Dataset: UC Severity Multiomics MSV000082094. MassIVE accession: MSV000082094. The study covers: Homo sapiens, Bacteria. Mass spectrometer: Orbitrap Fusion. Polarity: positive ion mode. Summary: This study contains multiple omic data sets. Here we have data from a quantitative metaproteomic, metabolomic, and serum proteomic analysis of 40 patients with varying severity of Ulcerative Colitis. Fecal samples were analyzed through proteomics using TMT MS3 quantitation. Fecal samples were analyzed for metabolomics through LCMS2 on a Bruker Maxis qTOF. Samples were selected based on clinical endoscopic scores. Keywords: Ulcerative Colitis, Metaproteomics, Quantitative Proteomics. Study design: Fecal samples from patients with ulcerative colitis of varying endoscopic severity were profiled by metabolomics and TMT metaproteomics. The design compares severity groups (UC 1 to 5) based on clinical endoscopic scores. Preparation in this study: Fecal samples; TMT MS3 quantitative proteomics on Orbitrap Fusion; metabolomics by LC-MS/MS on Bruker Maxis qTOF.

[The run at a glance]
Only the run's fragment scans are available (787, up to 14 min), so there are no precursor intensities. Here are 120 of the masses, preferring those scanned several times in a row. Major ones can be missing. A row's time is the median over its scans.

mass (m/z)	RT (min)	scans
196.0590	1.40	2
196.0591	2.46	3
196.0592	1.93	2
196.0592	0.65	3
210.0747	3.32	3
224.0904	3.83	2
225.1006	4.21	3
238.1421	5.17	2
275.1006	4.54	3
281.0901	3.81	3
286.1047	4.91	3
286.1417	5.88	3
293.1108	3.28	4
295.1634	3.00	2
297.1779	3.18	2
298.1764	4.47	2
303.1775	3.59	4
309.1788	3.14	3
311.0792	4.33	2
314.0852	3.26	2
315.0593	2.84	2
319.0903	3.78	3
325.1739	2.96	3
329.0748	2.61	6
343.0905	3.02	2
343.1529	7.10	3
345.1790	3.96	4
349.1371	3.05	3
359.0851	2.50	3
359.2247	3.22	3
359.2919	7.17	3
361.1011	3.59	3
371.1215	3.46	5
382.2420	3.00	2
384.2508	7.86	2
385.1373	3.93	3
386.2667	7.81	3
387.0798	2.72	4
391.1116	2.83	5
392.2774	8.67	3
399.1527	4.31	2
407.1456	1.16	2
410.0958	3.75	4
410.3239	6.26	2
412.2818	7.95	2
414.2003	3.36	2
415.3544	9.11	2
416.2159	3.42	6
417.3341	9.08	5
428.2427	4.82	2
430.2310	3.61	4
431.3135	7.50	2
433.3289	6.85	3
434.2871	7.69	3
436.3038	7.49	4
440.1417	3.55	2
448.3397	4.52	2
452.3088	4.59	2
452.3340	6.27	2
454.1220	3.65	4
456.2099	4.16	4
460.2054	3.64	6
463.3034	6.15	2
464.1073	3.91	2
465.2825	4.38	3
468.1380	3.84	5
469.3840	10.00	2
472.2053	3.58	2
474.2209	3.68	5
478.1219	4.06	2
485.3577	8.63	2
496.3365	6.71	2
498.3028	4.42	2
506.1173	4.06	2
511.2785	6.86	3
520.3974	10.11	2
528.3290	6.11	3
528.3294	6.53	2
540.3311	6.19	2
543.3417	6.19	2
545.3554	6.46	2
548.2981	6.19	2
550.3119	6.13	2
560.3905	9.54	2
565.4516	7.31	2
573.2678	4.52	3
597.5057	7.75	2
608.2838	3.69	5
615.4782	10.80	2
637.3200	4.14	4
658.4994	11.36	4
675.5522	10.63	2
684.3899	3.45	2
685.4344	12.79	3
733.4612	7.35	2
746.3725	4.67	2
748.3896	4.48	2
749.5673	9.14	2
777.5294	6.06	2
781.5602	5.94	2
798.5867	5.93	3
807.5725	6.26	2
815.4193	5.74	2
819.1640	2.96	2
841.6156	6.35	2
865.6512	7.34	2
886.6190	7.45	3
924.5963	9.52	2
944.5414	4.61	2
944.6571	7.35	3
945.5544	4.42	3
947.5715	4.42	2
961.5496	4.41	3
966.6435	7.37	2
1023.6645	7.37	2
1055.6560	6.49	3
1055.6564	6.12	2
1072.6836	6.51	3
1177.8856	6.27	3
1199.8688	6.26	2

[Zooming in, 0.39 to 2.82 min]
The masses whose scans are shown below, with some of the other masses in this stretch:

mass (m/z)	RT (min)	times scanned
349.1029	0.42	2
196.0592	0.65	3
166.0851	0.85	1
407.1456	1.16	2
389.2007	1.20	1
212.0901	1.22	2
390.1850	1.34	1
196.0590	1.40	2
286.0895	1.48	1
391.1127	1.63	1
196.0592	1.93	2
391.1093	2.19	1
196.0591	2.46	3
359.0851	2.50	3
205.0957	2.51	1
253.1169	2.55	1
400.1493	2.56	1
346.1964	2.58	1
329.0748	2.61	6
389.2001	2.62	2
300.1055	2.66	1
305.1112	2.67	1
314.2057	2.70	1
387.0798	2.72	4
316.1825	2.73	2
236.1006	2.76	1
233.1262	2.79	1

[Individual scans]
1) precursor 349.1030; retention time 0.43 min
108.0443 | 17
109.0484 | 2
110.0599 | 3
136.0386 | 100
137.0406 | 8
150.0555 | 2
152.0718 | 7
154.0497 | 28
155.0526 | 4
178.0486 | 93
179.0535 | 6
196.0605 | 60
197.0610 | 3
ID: Low-mass fragments fit 154.0497 C7H8NO3+, 108.0443 C6H6NO+. No formula scored well. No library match.

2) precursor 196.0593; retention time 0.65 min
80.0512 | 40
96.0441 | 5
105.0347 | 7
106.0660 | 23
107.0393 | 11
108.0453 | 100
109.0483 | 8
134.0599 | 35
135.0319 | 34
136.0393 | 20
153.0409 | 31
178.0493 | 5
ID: Ion formula probably C9H10NO4+. The call may need more than this one scan.

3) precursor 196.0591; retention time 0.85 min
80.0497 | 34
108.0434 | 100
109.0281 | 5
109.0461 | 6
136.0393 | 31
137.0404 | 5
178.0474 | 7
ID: Likely N-Acetyl Mesalazine, CC(=O)Nc1ccc(O)c(C(=O)O)c1 (C9H9NO4, [M+H]+).
Candidates for C9H9NO4 [M+H]+, with the chance of each: N-Acetyl Mesalazine, CC(=O)Nc1ccc(O)c(C(=O)O)c1 0.85; not listed 0.15
Peaks: 80.0497 C5H6N+; 108.0434 C6H6NO+; 109.0281 C6H5O2+; 136.0393 C7H6NO2+

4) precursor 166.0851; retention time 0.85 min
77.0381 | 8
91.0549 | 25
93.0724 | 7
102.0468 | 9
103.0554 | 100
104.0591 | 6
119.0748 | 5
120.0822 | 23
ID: Ion formula probably C9H12NO2+. This scan alone may not settle the call.

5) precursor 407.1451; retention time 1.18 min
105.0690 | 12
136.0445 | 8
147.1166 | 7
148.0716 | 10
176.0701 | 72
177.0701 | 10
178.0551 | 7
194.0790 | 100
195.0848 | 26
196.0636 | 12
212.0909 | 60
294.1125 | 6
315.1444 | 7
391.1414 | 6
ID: Low-mass fragments fit 147.1166 C11H15+, 105.0690 C8H9+. No formula scored well. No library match.

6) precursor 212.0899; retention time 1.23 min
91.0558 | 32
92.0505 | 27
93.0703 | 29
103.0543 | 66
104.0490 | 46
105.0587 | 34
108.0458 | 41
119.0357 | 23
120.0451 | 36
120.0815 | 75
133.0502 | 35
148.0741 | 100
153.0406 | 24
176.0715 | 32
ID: Neutral losses: CH2O2 + H2O to 148.0741. Low-mass fragments fit 133.0502 C6H5N4+, 104.0490 C7H6N+, 103.0543 C8H7+. No formula scored well. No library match.

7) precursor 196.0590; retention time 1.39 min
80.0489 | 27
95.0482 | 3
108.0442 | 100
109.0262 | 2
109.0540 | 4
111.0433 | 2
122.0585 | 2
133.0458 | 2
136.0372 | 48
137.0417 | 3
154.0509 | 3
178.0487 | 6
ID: Likely N-Acetyl Mesalazine, CC(=O)Nc1ccc(O)c(C(=O)O)c1 (C9H9NO4, [M+H]+).
Candidates for C9H9NO4 [M+H]+, with the chance of each: N-Acetyl Mesalazine, CC(=O)Nc1ccc(O)c(C(=O)O)c1 0.85; not listed 0.15
Peaks: 80.0489 C5H6N+; 108.0442 C6H6NO+; 178.0487 C9H8NO3+

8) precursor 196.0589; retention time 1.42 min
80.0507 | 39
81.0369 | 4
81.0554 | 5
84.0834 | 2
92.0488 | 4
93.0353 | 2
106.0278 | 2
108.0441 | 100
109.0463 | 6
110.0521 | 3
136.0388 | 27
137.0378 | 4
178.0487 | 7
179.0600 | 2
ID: Likely N-Acetyl Mesalazine, CC(=O)Nc1ccc(O)c(C(=O)O)c1 (C9H9NO4, [M+H]+). Likely class: Benzene and substituted derivatives.
Candidates for C9H9NO4 [M+H]+, with the chance of each: N-Acetyl Mesalazine, CC(=O)Nc1ccc(O)c(C(=O)O)c1 0.83; not listed 0.17
Peaks: 92.0488 C6H6N+; 108.0441 C6H6NO+; 136.0388 C7H6NO2+; 178.0487 C9H8NO3+

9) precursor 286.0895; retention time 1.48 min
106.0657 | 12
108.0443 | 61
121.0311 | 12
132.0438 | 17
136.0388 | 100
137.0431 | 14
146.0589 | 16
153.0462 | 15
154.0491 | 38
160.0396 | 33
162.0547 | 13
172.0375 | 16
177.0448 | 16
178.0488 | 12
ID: Ion formula probably C12H16NO7+.
Peaks: 106.0657 C7H8N+; 108.0443 C6H6NO+; 132.0438 C8H6NO+; 136.0388 C7H6NO2+; 146.0589 C9H8NO+; 154.0491 C7H8NO3+; 160.0396 C9H6NO2+; 162.0547 C9H8NO2+; 178.0488 C9H8NO3+

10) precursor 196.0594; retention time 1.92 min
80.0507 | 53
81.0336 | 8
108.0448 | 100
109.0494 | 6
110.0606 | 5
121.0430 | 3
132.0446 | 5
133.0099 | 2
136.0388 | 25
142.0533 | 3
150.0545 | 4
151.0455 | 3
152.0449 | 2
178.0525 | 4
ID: Likely N-Acetyl Mesalazine, CC(=O)Nc1ccc(O)c(C(=O)O)c1 (C9H9NO4, [M+H]+). Likely class: Benzene and substituted derivatives.
Candidates for C9H9NO4 [M+H]+, with the chance of each: N-Acetyl Mesalazine, CC(=O)Nc1ccc(O)c(C(=O)O)c1 0.82; not listed 0.18
Peaks: 81.0336 C5H5O+; 108.0448 C6H6NO+; 110.0606 C6H8NO+; 132.0446 C8H6NO+; 136.0388 C7H6NO2+

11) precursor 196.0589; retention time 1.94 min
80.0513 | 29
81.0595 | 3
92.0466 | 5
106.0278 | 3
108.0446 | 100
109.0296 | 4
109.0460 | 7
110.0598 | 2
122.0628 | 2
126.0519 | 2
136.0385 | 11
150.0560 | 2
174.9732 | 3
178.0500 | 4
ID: Likely N-Acetyl Mesalazine, CC(=O)Nc1ccc(O)c(C(=O)O)c1 (C9H9NO4, [M+H]+).
Candidates for C9H9NO4 [M+H]+, with the chance of each: N-Acetyl Mesalazine, CC(=O)Nc1ccc(O)c(C(=O)O)c1 0.83; not listed 0.17
Peaks: 108.0446 C6H6NO+; 136.0385 C7H6NO2+; 178.0500 C9H8NO3+

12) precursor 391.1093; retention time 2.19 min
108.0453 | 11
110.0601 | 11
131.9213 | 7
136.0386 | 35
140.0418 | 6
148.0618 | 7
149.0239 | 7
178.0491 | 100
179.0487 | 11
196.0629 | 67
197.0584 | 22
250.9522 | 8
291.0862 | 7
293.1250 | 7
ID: The ion is C18H19N2O8+.
Peaks: 110.0601 C6H8NO+; 136.0386 C7H6NO2+; 149.0239 C8H5O3+; 178.0491 C9H8NO3+; 179.0487 C13H7O+; 196.0629 C12H8N2O+•; 197.0584 C13H9O2+; 291.0862 C15H15O6+

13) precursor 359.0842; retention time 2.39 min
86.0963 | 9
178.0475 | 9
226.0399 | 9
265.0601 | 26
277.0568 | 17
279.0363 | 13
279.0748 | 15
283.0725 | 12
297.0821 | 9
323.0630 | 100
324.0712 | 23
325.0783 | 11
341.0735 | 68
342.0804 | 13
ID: Ion formula probably C17H15N2O7+. This scan alone may not settle the call.

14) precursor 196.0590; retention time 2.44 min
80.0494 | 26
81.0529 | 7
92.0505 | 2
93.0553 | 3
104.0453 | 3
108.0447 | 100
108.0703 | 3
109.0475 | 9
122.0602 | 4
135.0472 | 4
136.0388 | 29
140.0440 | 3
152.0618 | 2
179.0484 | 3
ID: Likely N-Acetyl Mesalazine, CC(=O)Nc1ccc(O)c(C(=O)O)c1 (C9H9NO4, [M+H]+).
Candidates for C9H9NO4 [M+H]+, with the chance of each: N-Acetyl Mesalazine, CC(=O)Nc1ccc(O)c(C(=O)O)c1 0.82; not listed 0.18
Peaks: 80.0494 C5H6N+; 108.0447 C6H6NO+; 136.0388 C7H6NO2+

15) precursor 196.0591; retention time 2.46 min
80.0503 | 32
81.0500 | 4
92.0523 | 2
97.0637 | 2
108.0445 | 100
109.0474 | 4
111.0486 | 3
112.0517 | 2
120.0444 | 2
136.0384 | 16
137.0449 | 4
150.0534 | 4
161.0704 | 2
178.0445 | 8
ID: Likely N-Acetyl Mesalazine, CC(=O)Nc1ccc(O)c(C(=O)O)c1 (C9H9NO4, [M+H]+). This scan alone may not settle the call.
Candidates for C9H9NO4 [M+H]+, with the chance of each: N-Acetyl Mesalazine, CC(=O)Nc1ccc(O)c(C(=O)O)c1 0.82; not listed 0.18
Peaks: 108.0445 C6H6NO+; 136.0384 C7H6NO2+

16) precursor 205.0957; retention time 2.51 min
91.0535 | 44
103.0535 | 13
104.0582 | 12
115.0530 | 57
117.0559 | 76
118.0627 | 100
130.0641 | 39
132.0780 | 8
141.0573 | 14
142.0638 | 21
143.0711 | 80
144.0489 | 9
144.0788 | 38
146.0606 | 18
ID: The ion is C11H13N2O2+. This scan alone may not settle the call.

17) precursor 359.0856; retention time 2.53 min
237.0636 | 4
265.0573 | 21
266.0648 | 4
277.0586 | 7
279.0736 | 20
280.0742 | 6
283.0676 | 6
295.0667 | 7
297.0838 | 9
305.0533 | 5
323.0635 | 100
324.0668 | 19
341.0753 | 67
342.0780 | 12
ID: Likely formula C17H14N2O7 ([M+H]+, ion C17H15N2O7+).

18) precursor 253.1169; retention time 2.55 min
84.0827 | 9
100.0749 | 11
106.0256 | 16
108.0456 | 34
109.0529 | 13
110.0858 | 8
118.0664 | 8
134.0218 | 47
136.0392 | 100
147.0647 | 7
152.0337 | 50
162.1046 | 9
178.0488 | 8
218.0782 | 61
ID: Likely formula C12H16N2O4 ([M+H]+, ion C12H17N2O4+).
Peaks: 100.0749 C5H10NO+; 136.0392 C7H6NO2+; 147.0647 C6H11O4+; 152.0337 C7H6NO3+; 178.0488 C9H8NO3+

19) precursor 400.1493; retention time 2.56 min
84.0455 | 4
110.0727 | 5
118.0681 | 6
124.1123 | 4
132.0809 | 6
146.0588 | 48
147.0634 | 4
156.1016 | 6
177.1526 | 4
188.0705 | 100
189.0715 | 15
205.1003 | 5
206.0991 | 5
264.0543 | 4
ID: Low-mass fragments fit 156.1016 C8H14NO2+, 132.0809 C9H10N+. No formula scored well. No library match.

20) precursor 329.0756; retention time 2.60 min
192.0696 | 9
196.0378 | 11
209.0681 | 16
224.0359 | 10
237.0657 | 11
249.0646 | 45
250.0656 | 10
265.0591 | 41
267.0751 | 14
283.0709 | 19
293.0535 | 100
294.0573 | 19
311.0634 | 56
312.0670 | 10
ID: Likely formula C16H12N2O6 ([M+H]+, ion C16H13N2O6+).

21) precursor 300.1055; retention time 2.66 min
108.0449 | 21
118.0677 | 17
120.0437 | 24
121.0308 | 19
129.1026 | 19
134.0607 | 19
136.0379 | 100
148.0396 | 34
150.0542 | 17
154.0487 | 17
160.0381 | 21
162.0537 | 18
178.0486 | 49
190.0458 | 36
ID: The ion is C13H18NO7+.
Peaks: 108.0449 C6H6NO+; 120.0437 C7H6NO+; 136.0379 C7H6NO2+; 148.0396 C8H6NO2+; 150.0542 C8H8NO2+; 154.0487 C7H8NO3+; 160.0381 C9H6NO2+; 162.0537 C9H8NO2+; 178.0486 C9H8NO3+

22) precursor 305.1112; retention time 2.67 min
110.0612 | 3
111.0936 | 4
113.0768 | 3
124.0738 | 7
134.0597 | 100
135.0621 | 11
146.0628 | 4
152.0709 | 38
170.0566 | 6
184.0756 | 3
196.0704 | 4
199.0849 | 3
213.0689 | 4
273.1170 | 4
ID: Likely formula C15H16N2O5 ([M+H]+, ion C15H17N2O5+). This scan alone may not settle the call.
Peaks: 134.0597 C8H8NO+; 152.0709 C8H10NO2+

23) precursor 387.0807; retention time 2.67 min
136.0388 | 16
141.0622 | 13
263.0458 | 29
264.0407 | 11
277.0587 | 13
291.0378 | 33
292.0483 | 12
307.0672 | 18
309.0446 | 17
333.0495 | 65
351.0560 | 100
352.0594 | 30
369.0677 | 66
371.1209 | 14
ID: No formula scored well. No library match.

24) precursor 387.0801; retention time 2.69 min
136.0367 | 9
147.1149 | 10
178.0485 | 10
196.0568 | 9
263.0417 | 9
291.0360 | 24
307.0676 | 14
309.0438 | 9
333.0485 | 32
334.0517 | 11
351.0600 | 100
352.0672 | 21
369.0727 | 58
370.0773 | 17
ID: Likely formula C18H14N2O8 ([M+H]+, ion C18H15N2O8+). This scan alone may not settle the call.
Peaks: 178.0485 C9H8NO3+; 291.0360 C13H9NO7+•; 307.0676 C14H13NO7+•; 351.0600 C18H11N2O6+; 352.0672 C18H12N2O6+•

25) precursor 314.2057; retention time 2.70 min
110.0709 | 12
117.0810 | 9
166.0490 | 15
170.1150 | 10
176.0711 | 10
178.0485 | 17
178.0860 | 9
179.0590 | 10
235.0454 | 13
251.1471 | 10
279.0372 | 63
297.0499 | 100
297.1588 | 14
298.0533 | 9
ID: Low-mass fragments fit 110.0709 C5H8N3+. No formula scored well. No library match.

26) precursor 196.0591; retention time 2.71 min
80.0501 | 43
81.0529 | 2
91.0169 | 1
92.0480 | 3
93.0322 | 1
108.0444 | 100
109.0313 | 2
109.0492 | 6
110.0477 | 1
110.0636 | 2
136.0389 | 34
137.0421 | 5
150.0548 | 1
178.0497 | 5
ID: Likely N-Acetyl Mesalazine, CC(=O)Nc1ccc(O)c(C(=O)O)c1 (C9H9NO4, [M+H]+).
Candidates for C9H9NO4 [M+H]+, with the chance of each: N-Acetyl Mesalazine, CC(=O)Nc1ccc(O)c(C(=O)O)c1 0.85; not listed 0.15
Peaks: 80.0501 C5H6N+; 108.0444 C6H6NO+; 136.0389 C7H6NO2+; 178.0497 C9H8NO3+

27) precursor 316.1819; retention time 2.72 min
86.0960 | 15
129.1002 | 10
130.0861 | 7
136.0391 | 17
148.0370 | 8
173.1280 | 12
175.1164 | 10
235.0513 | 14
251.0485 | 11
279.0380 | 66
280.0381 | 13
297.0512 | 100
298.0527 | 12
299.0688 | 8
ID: Low-mass fragments fit 173.1280 C8H17N2O2+, 86.0960 C5H12N+. No formula scored well. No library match.

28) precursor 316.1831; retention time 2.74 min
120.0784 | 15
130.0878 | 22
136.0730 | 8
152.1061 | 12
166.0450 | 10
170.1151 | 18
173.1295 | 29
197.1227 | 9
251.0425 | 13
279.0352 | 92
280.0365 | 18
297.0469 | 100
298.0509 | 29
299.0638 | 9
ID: No formula scored well. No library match.

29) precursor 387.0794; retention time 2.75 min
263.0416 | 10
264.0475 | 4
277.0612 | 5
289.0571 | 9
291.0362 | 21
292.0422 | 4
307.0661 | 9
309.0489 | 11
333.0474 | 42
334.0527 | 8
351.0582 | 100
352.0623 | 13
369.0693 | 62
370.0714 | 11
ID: Likely formula C18H14N2O8 ([M+H]+, ion C18H15N2O8+).
Peaks: 291.0362 C13H9NO7+•; 309.0489 C16H9N2O5+; 333.0474 C15H11NO8+•; 369.0693 C18H13N2O7+

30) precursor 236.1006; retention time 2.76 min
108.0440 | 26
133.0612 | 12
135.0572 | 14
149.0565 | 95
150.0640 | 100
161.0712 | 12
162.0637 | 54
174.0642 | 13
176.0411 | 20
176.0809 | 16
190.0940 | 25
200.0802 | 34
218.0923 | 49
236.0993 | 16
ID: Ion formula probably C11H14N3O3+. The call may need more than this one scan. Much of the strong signal is not assigned to this ion.

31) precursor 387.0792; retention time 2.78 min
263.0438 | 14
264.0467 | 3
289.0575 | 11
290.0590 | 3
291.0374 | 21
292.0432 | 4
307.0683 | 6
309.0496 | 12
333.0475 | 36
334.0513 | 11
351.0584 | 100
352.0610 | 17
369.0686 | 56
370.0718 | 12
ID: Likely formula C18H14N2O8 ([M+H]+, ion C18H15N2O8+).

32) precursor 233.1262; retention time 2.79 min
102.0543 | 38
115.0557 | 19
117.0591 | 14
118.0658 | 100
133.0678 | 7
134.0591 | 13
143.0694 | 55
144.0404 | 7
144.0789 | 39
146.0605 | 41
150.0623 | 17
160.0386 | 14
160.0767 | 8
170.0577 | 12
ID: Ion formula probably C13H17N2O2+.
Peaks: 102.0543 C4H8NO2+; 118.0658 C8H8N+; 134.0591 C8H8NO+; 146.0605 C9H8NO+; 160.0386 C9H6NO2+

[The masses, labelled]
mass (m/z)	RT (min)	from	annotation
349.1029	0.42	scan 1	no label
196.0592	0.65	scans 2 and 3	likely N-Acetyl Mesalazine, C9H9NO4 [M+H]+
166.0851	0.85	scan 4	tentatively C9H12NO2+
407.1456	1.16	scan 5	no label
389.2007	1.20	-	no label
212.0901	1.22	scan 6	no label
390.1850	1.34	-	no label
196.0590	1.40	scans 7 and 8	likely N-Acetyl Mesalazine, C9H9NO4 [M+H]+
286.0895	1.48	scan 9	tentatively C12H16NO7+
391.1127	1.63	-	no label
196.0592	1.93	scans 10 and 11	likely N-Acetyl Mesalazine, C9H9NO4 [M+H]+
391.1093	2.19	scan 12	C18H19N2O8+
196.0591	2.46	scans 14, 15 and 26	likely N-Acetyl Mesalazine, C9H9NO4 [M+H]+
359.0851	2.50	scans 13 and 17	probably C17H14N2O7 [M+H]+
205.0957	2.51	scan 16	probably C11H13N2O2+
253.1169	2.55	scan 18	probably C12H16N2O4 [M+H]+
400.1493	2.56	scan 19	no label
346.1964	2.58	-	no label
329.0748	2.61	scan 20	probably C16H12N2O6 [M+H]+
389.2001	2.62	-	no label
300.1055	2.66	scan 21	C13H18NO7+
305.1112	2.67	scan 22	probably C15H16N2O5 [M+H]+
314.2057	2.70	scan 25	no label
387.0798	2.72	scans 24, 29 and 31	probably C18H14N2O8 [M+H]+
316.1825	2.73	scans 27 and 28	no label
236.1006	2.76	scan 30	tentatively C11H14N3O3+ (the spectrum may be mixed)
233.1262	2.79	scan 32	tentatively C13H17N2O2+